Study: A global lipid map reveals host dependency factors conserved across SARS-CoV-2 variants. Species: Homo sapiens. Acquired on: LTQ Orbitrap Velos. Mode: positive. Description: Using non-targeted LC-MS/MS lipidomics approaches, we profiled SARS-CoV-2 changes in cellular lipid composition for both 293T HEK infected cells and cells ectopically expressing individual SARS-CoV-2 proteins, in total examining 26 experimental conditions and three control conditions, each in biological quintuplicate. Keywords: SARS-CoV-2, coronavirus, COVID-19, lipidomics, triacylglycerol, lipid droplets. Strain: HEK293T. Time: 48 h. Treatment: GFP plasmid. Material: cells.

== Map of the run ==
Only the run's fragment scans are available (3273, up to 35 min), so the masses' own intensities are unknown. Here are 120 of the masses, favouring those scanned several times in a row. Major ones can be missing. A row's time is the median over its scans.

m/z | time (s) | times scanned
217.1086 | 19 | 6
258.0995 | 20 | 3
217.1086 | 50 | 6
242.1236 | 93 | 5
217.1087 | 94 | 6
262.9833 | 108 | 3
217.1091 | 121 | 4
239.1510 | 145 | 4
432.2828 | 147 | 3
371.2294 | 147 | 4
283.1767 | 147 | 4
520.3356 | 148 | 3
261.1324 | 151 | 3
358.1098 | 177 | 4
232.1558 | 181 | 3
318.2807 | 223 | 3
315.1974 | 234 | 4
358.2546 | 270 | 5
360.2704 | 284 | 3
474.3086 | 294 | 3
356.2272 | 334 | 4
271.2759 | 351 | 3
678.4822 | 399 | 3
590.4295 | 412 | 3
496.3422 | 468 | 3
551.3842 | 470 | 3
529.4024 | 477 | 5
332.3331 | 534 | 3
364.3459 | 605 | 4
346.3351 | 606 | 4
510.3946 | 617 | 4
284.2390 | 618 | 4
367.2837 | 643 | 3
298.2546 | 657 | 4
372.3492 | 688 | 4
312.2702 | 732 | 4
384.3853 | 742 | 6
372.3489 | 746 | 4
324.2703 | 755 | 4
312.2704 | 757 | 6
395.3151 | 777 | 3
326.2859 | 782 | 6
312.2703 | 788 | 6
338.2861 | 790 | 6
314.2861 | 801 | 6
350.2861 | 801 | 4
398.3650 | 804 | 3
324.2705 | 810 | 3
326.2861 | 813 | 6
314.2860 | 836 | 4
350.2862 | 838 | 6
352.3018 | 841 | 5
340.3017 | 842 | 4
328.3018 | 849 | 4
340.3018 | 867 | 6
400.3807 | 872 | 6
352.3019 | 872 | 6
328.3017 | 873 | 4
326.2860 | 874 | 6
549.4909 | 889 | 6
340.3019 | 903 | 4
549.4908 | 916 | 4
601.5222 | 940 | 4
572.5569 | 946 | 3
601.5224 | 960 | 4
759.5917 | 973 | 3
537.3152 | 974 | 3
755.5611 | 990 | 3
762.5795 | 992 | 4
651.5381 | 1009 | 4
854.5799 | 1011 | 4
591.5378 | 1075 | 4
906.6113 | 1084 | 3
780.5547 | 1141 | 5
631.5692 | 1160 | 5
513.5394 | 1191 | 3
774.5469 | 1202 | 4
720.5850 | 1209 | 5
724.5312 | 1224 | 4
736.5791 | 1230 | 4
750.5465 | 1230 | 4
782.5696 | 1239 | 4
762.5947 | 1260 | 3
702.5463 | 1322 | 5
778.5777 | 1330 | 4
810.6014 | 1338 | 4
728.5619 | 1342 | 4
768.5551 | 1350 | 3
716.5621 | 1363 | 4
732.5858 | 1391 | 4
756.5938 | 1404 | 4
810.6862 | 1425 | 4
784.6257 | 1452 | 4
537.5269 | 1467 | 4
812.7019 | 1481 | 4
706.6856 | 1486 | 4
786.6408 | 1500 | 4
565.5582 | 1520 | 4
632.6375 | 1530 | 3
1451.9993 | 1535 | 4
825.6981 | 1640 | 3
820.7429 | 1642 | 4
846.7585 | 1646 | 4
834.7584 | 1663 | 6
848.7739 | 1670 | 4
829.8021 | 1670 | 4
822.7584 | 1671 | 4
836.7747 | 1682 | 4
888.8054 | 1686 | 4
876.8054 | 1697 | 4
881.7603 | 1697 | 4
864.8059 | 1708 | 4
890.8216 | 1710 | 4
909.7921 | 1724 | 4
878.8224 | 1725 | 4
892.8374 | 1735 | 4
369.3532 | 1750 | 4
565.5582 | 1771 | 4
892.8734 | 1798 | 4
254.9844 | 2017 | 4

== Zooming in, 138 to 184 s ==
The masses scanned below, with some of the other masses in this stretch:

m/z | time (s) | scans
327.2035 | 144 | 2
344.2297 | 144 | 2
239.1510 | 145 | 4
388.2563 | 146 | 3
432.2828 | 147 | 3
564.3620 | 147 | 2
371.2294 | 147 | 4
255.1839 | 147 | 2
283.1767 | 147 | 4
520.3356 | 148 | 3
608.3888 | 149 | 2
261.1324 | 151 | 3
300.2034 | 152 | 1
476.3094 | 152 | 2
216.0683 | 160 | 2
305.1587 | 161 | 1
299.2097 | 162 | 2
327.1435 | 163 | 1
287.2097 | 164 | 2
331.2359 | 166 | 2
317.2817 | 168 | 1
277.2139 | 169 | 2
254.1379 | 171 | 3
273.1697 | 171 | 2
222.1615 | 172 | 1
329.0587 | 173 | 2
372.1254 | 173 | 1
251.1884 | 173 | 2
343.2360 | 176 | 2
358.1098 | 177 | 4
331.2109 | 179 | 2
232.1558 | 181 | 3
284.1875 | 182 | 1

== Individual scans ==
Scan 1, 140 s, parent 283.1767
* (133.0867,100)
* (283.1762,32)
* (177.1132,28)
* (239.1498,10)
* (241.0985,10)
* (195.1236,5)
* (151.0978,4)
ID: [M+H]+ of C12H26O7: Hexaethylene glycol, OCCOCCOCCOCCOCCOCCO.
Assigned peaks: 283.1762 C12H27O7+ precursor | 239.1498 C10H23O6+ | 195.1236 C8H19O5+ | 177.1132 C8H17O4+ | 133.0867 C6H13O3+
Structure candidates for C12H26O7 [M+H]+, most likely first: Hexaethylene glycol, OCCOCCOCCOCCOCCOCCO: 96% | not listed: 4%

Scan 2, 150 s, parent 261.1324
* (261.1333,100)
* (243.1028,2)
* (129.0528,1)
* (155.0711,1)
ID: Tentative composition C10H22NaO6+. Another ion of the same compound would help confirm this.
Assigned peaks: 261.1333 C10H22NaO6+ precursor | 155.0711 C8H11O3+ | 129.0528 C4H10NaO3+

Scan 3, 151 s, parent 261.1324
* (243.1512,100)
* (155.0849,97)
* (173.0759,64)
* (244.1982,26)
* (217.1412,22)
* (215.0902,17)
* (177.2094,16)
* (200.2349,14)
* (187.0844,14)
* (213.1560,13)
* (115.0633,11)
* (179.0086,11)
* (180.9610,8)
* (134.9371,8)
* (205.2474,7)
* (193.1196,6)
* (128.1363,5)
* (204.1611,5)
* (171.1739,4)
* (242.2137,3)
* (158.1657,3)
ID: Composition C10H22NaO6+; not identified further. Another ion of the same compound would help confirm this. Some main peaks are unassigned, so the spectrum may be mixed.

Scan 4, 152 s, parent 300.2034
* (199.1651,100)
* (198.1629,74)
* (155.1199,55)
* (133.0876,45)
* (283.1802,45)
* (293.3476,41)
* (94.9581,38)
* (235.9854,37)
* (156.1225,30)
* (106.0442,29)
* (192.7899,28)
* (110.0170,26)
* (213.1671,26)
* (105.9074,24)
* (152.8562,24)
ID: Appears at about the same time as scan 1, and together they fit one molecule, C12H26O7, as [M+H]+ there and [M+NH4]+ here. So this ion is probably C12H30NO7+.

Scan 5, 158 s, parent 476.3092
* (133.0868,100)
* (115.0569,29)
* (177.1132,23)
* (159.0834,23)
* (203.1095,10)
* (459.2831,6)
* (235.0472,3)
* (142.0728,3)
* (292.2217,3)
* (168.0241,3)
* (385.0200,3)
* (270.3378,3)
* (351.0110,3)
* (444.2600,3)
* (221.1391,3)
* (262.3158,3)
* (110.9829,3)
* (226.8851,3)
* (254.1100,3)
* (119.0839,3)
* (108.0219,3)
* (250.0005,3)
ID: Likely decaethylene glycol, OCCOCCOCCOCCOCCOCCOCCOCCOCCOCCO (C20H42O11, [M+NH4]+). Likely class: Organooxygen compounds.
Assigned peaks: 459.2831 C20H43O11+ | 177.1132 C8H17O4+ | 133.0868 C6H13O3+
Structure candidates for C20H42O11 [M+NH4]+, most likely first: decaethylene glycol, OCCOCCOCCOCCOCCOCCOCCOCCOCCOCCO: 90% | not listed: 10%

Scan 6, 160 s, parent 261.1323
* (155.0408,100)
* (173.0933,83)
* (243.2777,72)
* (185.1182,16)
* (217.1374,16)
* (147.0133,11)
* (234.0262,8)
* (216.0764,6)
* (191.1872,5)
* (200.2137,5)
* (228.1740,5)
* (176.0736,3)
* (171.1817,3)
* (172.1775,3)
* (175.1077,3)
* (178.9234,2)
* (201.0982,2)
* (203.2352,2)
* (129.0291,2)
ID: Tentative composition C10H22NaO6+. A better scan would help confirm this. Some main peaks are unassigned, so the spectrum may be mixed.

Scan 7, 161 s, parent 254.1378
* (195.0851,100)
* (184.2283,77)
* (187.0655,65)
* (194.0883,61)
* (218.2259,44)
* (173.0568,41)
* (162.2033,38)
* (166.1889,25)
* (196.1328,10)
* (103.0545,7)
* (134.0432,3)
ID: Tentative composition C11H21NNaO4+. Another ion of the same compound would help confirm this. Some main peaks are unassigned, so the spectrum may be mixed.

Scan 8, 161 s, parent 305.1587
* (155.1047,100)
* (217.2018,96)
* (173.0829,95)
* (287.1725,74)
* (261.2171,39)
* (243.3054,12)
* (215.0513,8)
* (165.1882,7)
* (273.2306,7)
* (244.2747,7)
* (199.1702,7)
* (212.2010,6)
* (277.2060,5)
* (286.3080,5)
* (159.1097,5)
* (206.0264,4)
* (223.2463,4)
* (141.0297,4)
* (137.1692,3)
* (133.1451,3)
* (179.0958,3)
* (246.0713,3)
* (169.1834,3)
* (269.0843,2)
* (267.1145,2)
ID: Composition C12H26NaO7+; not identified further. Another ion of the same compound would help confirm this. Some main peaks are unassigned, so the spectrum may be mixed.

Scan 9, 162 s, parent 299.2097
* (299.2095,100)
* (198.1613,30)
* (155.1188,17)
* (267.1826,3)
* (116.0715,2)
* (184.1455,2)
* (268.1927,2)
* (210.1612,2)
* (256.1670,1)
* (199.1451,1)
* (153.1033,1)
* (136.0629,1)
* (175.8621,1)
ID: By mass alone: 155.1188 C8H15N2O+, 116.0715 C5H10NO2+. Tentative formulas, best first: C14H27N4O3+ 0.27. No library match.

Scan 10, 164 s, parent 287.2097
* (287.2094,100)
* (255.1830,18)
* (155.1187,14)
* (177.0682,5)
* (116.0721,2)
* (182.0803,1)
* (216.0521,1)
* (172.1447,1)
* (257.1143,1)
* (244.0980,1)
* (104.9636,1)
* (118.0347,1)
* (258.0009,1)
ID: Neutral losses: CH4O to 255.1830. By mass alone: 155.1187 C8H15N2O+. No formula scored well. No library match.

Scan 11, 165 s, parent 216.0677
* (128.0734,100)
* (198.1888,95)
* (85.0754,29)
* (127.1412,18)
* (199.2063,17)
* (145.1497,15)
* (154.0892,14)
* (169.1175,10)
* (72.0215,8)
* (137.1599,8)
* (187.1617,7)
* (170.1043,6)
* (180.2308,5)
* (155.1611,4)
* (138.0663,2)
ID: Tentative composition C7H15NNaO3S+. A better scan would help confirm this. Some main peaks are unassigned, so the spectrum may be mixed.

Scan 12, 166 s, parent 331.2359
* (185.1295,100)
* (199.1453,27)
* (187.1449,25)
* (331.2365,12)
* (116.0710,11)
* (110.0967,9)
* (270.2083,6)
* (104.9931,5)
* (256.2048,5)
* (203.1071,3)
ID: By mass alone: 116.0710 C5H10NO2+, 110.0967 C7H12N+. Tentative formulas, best first: C15H31N4O4+ 0.39. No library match.

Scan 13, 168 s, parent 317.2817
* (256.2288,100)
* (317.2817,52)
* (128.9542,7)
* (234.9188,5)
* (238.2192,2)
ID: Ion C17H37N2O3+, likely [M+H]+ of C17H36N2O3; structure open. A better scan would help confirm this.
Assigned peaks: 317.2817 C17H37N2O3+ precursor | 256.2288 C15H30NO2+
Structure candidates for C17H36N2O3 [M+H]+, most likely first: O=C(CCCCCCCCCCCO)NCCCNCCO (in silico): 6% | CCCCCCCCCC(O)CC(=O)NCCCNCCO (in silico): 6% | not listed: 88%

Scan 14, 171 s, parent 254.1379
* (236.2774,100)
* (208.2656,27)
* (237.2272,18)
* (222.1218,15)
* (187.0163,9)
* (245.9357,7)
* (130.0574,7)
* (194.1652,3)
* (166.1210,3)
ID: Tentative composition C11H21NNaO4+. Another ion of the same compound would help confirm this. Some main peaks are unassigned, so the spectrum may be mixed.

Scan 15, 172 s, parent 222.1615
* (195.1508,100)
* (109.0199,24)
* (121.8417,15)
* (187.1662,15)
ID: Tentative composition C12H20N3O+. A better scan would help confirm this.
Assigned peaks: 195.1508 C11H19N2O+

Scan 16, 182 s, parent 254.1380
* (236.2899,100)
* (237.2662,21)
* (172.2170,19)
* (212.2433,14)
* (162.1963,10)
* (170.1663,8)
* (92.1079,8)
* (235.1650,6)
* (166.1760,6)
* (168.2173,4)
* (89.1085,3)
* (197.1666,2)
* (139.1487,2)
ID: Tentative composition C11H21NNaO4+. Another ion of the same compound would help confirm this. Some main peaks are unassigned, so the spectrum may be mixed.

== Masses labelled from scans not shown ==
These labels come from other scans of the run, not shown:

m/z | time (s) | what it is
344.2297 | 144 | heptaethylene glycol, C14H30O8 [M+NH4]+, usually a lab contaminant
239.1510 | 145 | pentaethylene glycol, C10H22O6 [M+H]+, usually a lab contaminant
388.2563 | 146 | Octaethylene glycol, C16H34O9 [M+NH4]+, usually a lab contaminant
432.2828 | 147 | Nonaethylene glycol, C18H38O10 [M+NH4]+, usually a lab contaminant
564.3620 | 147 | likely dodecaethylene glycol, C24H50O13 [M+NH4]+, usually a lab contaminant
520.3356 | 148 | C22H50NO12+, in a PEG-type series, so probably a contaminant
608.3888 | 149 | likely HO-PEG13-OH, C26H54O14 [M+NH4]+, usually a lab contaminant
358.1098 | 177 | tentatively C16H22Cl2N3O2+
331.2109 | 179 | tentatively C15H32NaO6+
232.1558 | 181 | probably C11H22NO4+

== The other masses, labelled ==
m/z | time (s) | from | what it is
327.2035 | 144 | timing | probably [M+H]+ of the molecule that gives 344.2297 (heptaethylene glycol), usually a lab contaminant
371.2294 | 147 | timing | probably [M+H]+ of the molecule that gives 388.2563 (Octaethylene glycol), usually a lab contaminant
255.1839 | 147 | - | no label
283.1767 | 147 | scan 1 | Hexaethylene glycol, C12H26O7 [M+H]+, usually a lab contaminant
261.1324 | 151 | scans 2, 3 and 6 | tentatively C10H22NaO6+
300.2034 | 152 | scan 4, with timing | probably [M+NH4]+ of the molecule that gives 283.1767 (Hexaethylene glycol), usually a lab contaminant
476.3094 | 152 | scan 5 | likely decaethylene glycol, C20H42O11 [M+NH4]+, usually a lab contaminant
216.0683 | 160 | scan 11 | tentatively C7H15NNaO3S+ (the spectrum may be mixed)
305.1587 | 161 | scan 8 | probably C12H26NaO7+ (the spectrum may be mixed)
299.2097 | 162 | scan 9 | no label
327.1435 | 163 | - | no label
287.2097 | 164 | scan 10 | no label
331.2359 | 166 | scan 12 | no label
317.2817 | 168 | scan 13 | probably C17H36N2O3 [M+H]+
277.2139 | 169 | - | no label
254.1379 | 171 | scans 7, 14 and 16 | tentatively C11H21NNaO4+ (the spectrum may be mixed)
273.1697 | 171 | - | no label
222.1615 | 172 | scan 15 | tentatively C12H20N3O+
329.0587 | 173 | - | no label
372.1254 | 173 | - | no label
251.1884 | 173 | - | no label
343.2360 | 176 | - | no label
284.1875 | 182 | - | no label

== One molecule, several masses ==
- At 144 s, 2 masses probably come from one molecule, heptaethylene glycol (C14H30O8), usually a lab contaminant: 344.2297 [M+NH4]+ and 327.2035 [M+H]+.
- At 146 s, 2 masses probably come from one molecule, Octaethylene glycol (C16H34O9), usually a lab contaminant: 388.2563 [M+NH4]+ and 371.2294 [M+H]+.
- At 147 s, 2 masses probably come from one molecule, Hexaethylene glycol (C12H26O7), usually a lab contaminant: 283.1767 [M+H]+ and 300.2034 [M+NH4]+.